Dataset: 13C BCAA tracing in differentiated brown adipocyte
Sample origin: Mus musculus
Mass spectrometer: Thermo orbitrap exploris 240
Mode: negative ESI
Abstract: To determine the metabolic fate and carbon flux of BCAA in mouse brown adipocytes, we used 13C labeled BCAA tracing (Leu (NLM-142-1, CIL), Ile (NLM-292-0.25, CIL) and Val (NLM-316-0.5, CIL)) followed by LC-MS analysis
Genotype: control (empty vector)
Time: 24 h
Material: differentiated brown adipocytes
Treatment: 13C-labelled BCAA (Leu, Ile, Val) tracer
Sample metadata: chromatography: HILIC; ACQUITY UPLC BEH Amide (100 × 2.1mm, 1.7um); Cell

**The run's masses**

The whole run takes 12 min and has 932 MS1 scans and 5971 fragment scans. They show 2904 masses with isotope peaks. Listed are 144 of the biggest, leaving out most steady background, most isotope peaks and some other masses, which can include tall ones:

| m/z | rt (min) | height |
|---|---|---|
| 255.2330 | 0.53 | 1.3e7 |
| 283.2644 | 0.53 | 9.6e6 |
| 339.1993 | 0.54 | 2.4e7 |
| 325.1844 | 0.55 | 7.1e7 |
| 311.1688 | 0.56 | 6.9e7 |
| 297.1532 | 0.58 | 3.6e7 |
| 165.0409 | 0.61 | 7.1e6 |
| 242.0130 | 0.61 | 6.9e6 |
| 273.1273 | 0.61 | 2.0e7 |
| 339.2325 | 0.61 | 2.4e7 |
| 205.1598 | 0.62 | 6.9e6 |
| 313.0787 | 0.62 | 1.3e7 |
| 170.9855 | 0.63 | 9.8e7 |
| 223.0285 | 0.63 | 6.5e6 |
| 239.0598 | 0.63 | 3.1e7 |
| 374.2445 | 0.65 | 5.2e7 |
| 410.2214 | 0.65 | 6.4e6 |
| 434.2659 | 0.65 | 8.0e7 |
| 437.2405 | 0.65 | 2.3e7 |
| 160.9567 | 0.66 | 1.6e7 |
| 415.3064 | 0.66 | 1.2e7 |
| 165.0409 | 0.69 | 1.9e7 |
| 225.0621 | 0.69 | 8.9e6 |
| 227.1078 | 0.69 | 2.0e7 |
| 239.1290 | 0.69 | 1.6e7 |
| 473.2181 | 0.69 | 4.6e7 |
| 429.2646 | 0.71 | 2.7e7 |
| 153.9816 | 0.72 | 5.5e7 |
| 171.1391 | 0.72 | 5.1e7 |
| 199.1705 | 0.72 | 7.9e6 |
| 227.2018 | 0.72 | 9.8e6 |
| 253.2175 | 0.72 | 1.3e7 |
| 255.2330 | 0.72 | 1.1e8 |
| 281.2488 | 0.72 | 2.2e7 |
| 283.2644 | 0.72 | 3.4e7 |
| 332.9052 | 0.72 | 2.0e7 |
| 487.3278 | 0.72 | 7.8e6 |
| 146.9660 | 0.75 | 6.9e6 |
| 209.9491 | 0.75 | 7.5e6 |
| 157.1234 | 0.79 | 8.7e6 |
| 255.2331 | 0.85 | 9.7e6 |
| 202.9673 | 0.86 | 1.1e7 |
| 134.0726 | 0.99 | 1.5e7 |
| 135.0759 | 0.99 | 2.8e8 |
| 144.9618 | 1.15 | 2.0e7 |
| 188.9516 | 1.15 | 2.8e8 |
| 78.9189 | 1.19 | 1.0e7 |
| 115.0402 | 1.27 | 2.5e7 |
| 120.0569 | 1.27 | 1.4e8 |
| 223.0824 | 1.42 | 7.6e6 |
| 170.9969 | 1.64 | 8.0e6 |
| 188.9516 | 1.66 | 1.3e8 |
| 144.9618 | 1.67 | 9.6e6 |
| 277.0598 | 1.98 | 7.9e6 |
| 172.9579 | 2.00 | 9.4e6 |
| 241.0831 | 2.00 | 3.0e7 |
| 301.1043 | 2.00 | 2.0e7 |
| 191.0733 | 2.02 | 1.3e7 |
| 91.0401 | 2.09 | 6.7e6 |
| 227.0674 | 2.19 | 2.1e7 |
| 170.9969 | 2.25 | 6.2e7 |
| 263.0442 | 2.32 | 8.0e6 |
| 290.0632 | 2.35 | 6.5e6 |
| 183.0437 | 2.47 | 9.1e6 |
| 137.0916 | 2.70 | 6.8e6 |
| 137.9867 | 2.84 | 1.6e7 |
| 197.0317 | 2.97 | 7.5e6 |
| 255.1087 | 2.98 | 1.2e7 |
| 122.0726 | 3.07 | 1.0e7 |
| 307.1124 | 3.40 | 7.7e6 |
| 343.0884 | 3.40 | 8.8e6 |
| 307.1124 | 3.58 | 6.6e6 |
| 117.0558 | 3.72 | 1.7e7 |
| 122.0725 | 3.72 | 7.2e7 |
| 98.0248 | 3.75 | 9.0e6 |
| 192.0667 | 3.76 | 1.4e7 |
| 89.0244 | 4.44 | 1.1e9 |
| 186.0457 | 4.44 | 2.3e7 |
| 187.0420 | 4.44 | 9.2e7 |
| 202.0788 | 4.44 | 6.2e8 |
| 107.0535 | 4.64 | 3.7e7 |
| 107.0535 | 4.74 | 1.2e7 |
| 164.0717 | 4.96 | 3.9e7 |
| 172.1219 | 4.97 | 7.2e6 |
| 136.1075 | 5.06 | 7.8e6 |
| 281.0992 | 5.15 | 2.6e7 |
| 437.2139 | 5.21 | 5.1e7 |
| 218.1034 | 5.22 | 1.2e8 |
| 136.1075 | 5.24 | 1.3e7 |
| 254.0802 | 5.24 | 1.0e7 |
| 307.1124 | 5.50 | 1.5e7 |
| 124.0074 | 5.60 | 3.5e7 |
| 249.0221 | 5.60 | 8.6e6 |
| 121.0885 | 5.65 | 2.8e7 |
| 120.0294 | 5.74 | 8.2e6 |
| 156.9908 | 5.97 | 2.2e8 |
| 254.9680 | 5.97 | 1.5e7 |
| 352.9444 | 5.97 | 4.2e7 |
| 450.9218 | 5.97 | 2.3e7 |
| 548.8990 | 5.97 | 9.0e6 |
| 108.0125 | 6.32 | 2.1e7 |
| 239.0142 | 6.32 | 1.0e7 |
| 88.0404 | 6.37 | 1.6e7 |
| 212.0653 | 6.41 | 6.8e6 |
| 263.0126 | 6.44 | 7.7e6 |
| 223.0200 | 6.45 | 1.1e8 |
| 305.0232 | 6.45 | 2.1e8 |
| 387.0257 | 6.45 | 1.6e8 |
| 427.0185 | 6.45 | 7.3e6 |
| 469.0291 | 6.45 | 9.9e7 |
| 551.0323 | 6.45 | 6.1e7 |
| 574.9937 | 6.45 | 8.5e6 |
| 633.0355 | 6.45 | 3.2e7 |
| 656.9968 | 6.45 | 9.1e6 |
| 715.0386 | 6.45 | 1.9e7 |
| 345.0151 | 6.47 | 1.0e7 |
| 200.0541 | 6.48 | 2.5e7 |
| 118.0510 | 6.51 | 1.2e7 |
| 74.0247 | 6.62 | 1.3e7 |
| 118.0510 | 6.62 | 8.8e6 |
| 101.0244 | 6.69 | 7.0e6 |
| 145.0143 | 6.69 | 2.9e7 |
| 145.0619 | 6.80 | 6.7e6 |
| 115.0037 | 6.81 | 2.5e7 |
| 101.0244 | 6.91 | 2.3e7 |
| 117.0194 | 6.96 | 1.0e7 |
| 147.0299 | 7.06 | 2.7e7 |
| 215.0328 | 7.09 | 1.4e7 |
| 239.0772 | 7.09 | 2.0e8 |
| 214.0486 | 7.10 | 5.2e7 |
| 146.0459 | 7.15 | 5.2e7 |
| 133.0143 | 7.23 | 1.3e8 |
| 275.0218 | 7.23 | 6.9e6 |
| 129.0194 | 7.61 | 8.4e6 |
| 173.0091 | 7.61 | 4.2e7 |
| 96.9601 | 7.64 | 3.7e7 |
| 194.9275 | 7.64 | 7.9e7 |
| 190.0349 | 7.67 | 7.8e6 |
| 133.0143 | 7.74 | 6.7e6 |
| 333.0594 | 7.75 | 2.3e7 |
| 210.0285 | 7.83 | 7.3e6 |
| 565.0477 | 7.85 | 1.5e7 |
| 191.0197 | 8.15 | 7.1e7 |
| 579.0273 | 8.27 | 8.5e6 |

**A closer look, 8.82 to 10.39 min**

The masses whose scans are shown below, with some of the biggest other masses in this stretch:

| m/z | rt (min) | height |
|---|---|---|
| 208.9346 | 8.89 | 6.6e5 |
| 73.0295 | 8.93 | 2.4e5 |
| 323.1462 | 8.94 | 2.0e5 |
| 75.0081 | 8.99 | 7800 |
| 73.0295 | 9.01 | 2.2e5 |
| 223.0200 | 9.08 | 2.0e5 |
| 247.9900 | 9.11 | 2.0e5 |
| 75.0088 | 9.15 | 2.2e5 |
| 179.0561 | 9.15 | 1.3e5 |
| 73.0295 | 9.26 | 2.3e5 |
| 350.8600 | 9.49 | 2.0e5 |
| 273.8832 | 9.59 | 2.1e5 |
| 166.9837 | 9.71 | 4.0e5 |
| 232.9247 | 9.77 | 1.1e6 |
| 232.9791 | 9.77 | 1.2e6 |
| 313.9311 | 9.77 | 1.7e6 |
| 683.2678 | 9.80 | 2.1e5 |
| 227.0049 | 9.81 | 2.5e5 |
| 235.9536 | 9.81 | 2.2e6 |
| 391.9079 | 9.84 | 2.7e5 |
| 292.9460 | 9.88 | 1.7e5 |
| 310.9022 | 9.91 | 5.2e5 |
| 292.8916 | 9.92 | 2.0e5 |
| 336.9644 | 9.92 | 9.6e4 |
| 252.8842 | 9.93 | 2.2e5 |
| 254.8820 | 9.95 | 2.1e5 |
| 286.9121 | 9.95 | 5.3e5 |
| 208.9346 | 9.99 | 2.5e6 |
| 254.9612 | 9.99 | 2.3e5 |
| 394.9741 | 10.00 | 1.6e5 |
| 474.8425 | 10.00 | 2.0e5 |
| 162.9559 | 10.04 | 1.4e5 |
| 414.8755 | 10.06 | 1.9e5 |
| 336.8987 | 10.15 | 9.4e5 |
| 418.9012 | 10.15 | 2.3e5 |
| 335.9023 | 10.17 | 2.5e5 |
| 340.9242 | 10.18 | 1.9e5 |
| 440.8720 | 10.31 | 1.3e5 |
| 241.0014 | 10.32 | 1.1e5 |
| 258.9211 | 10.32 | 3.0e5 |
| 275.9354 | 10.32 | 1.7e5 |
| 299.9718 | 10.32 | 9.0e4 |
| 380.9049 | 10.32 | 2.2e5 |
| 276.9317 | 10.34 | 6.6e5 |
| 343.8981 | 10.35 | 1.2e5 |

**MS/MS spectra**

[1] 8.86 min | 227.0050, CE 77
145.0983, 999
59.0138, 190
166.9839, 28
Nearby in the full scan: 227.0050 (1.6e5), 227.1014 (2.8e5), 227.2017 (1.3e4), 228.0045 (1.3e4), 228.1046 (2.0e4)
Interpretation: Formula: undetermined. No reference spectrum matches. The spectrum may be mixed.

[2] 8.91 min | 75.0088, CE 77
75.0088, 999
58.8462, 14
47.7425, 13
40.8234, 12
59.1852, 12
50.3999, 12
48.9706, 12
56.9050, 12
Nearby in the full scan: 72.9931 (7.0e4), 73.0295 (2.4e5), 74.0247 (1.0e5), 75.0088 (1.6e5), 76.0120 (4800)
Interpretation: The ion is C2H3O3-. A better scan would help confirm this.

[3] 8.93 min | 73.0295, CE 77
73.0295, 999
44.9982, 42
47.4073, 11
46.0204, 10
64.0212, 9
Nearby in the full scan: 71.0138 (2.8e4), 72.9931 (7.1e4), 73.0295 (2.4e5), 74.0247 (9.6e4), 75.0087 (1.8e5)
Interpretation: The ion is C3H5O2-. Confidence 1.00.
Ranked candidates for C3H6O2 [M-H]-: 28% propionate, CCC(=O)O; 72% none of these
Fragment ions: 73.0295 C3H5O2- (precursor); 44.9982 CHO2-

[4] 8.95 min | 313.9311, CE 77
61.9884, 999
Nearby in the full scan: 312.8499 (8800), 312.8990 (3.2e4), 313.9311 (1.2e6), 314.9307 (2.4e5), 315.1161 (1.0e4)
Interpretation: Likely inorganic or metal-containing ion. Confidence 0.80.

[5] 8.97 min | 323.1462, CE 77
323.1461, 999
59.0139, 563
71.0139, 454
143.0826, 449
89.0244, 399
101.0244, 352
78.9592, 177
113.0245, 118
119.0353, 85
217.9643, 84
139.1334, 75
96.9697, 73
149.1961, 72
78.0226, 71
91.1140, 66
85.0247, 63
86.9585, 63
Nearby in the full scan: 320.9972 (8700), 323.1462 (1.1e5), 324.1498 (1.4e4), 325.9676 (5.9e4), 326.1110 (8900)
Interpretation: The ion is C12H23N2O8-. Confidence 0.99.
Fragment ions: 323.1461 C12H23N2O8- (precursor); 143.0826 C6H11N2O2-; 119.0353 C4H7O4-; 113.0245 C5H5O3-; 101.0244 C4H5O3-; 89.0244 C3H5O3-; 78.0226 C4H2N2-•; 71.0139 C3H3O2-; 59.0139 C2H3O2-

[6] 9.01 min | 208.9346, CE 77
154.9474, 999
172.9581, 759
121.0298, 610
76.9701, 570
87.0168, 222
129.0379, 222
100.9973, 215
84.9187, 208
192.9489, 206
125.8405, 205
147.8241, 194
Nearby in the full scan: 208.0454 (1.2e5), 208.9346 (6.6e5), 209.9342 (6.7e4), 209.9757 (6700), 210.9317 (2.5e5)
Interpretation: Likely inorganic or metal-containing ion. Confidence 0.80.

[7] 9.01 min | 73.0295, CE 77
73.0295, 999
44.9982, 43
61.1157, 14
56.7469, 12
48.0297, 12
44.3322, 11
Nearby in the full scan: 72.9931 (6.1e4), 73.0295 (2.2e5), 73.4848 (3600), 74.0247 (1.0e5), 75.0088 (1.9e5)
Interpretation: The ion is C3H5O2-. A better scan would help confirm this.

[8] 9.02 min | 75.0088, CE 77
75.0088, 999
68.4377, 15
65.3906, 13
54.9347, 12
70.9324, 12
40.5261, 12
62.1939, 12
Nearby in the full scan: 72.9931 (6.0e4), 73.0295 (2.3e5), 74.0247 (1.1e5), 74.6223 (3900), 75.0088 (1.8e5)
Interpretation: The ion is C2H3O3-. A better scan would help confirm this.

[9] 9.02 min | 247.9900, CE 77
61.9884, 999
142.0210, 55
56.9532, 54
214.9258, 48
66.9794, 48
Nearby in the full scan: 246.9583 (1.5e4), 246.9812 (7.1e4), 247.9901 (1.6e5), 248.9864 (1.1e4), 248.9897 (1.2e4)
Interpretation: Tentative formulas, best first: C7H7ClN3O3S-, score 0.22; C6H7N3O4PS-, score 0.12. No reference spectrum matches.

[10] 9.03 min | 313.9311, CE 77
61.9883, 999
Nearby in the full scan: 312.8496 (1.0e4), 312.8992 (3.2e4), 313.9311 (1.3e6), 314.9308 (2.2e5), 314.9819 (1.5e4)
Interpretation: Likely inorganic or metal-containing ion. A better scan would help confirm this. Confidence 0.78.

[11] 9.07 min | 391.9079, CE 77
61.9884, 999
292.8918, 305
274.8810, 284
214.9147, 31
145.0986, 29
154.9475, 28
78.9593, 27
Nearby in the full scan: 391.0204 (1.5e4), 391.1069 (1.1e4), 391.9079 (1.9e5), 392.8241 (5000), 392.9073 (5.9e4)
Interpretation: Likely inorganic or metal-containing ion. Confidence 0.80.

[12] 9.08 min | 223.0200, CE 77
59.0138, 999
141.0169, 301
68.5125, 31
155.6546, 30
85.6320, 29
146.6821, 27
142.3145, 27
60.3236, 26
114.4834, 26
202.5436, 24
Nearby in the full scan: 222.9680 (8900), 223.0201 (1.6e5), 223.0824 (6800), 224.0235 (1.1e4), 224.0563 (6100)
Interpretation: Reads as salt cluster ion (C6H9O6Na2-). Confidence 0.97.

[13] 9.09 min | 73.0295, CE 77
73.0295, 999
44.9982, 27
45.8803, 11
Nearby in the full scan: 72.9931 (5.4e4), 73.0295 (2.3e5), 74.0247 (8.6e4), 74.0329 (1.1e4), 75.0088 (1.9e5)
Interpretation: The ion is C3H5O2-. A better scan would help confirm this. Confidence 0.98.
Ranked candidates for C3H6O2 [M-H]-: 9% propionate, CCC(=O)O; 5% Hydroxyacetone, CC(=O)CO; 3% Methyl acetate, COC(C)=O; 83% none of these
Fragment ions: 73.0295 C3H5O2- (precursor); 44.9982 CHO2-

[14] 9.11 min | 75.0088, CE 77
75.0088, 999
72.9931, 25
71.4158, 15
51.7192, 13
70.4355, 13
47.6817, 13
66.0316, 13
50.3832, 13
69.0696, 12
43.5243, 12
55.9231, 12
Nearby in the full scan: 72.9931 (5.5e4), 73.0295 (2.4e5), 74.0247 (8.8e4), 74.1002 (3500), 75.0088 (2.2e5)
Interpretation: Likely formula C2H4O3 ([M-H]-, ion C2H3O3-).

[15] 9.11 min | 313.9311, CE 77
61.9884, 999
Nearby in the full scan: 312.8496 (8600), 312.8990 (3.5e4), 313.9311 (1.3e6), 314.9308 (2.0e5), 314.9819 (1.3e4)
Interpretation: Likely inorganic or metal-containing ion. Confidence 0.80.

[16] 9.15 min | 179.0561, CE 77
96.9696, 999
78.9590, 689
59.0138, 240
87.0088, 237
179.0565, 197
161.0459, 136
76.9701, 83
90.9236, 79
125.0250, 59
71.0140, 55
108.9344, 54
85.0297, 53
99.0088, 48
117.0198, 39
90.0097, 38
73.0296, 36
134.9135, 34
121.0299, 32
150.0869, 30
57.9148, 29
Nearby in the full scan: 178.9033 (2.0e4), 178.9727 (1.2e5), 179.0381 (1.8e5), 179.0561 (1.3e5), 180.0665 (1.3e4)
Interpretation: The ion is C6H11O6-. Much of the strong signal is not assigned to this ion. The spectrum may be mixed.

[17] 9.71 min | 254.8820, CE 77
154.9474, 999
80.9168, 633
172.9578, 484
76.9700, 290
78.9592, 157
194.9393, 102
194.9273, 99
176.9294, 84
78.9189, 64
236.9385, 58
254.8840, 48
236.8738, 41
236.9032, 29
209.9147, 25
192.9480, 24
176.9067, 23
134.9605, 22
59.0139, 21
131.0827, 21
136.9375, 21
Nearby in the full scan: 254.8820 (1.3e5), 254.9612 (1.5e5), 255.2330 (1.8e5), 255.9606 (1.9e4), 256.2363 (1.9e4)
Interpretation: Likely inorganic or metal-containing ion. Confidence 0.80. The spectrum may be mixed.

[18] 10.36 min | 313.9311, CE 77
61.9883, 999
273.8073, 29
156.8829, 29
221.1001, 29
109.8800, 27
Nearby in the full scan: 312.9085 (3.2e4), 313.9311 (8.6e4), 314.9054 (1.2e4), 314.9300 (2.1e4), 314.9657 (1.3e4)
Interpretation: Likely inorganic or metal-containing ion. A better scan would help confirm this. Confidence 0.78.

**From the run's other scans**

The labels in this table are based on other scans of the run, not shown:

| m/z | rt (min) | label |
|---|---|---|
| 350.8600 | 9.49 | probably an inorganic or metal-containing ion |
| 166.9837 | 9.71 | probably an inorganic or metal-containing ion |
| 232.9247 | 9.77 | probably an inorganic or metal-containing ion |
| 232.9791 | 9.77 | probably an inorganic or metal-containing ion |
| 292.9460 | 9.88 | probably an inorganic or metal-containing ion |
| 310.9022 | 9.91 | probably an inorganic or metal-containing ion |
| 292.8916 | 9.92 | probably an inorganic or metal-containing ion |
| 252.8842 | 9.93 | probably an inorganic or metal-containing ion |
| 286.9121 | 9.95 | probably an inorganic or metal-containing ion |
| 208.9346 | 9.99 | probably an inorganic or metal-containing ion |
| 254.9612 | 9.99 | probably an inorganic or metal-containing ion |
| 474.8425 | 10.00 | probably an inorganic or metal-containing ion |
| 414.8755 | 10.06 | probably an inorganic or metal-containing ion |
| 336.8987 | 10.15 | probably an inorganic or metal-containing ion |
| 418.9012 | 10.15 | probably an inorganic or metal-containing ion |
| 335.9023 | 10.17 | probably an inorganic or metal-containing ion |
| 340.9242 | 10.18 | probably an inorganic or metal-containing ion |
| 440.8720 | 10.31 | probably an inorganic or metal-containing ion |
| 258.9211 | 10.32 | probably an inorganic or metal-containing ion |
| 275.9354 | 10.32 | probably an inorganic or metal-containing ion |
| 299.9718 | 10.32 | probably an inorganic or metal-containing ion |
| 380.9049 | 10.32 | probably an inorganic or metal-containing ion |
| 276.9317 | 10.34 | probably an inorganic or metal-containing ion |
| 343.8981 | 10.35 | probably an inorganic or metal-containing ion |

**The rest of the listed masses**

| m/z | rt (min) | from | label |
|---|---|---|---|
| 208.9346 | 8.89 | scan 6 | probably an inorganic or metal-containing ion |
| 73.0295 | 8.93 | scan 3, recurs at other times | C3H5O2- (perhaps background, or a peak's tail) |
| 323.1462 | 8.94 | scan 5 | C12H23N2O8- |
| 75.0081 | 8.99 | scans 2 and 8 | probably C2H3O3- |
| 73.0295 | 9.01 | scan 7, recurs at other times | probably C3H5O2- (perhaps background, or a peak's tail) |
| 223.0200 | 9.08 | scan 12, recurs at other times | probably a salt cluster ion (perhaps background, or a peak's tail) |
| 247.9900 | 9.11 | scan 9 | unknown |
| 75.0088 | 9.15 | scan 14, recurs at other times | probably C2H4O3 [M-H]- (perhaps background, or a peak's tail) |
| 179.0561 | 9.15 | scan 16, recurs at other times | probably C6H11O6- (the spectrum may be mixed) (perhaps background, or a peak's tail) |
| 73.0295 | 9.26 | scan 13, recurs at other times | probably C3H5O2- (perhaps background, or a peak's tail) |
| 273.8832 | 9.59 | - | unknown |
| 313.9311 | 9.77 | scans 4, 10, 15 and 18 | probably an inorganic or metal-containing ion |
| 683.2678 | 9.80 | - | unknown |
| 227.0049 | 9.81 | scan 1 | unknown |
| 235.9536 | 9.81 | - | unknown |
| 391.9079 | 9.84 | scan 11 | probably an inorganic or metal-containing ion |
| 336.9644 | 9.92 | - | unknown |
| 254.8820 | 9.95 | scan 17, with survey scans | probably an isotope peak of 252.8842 |
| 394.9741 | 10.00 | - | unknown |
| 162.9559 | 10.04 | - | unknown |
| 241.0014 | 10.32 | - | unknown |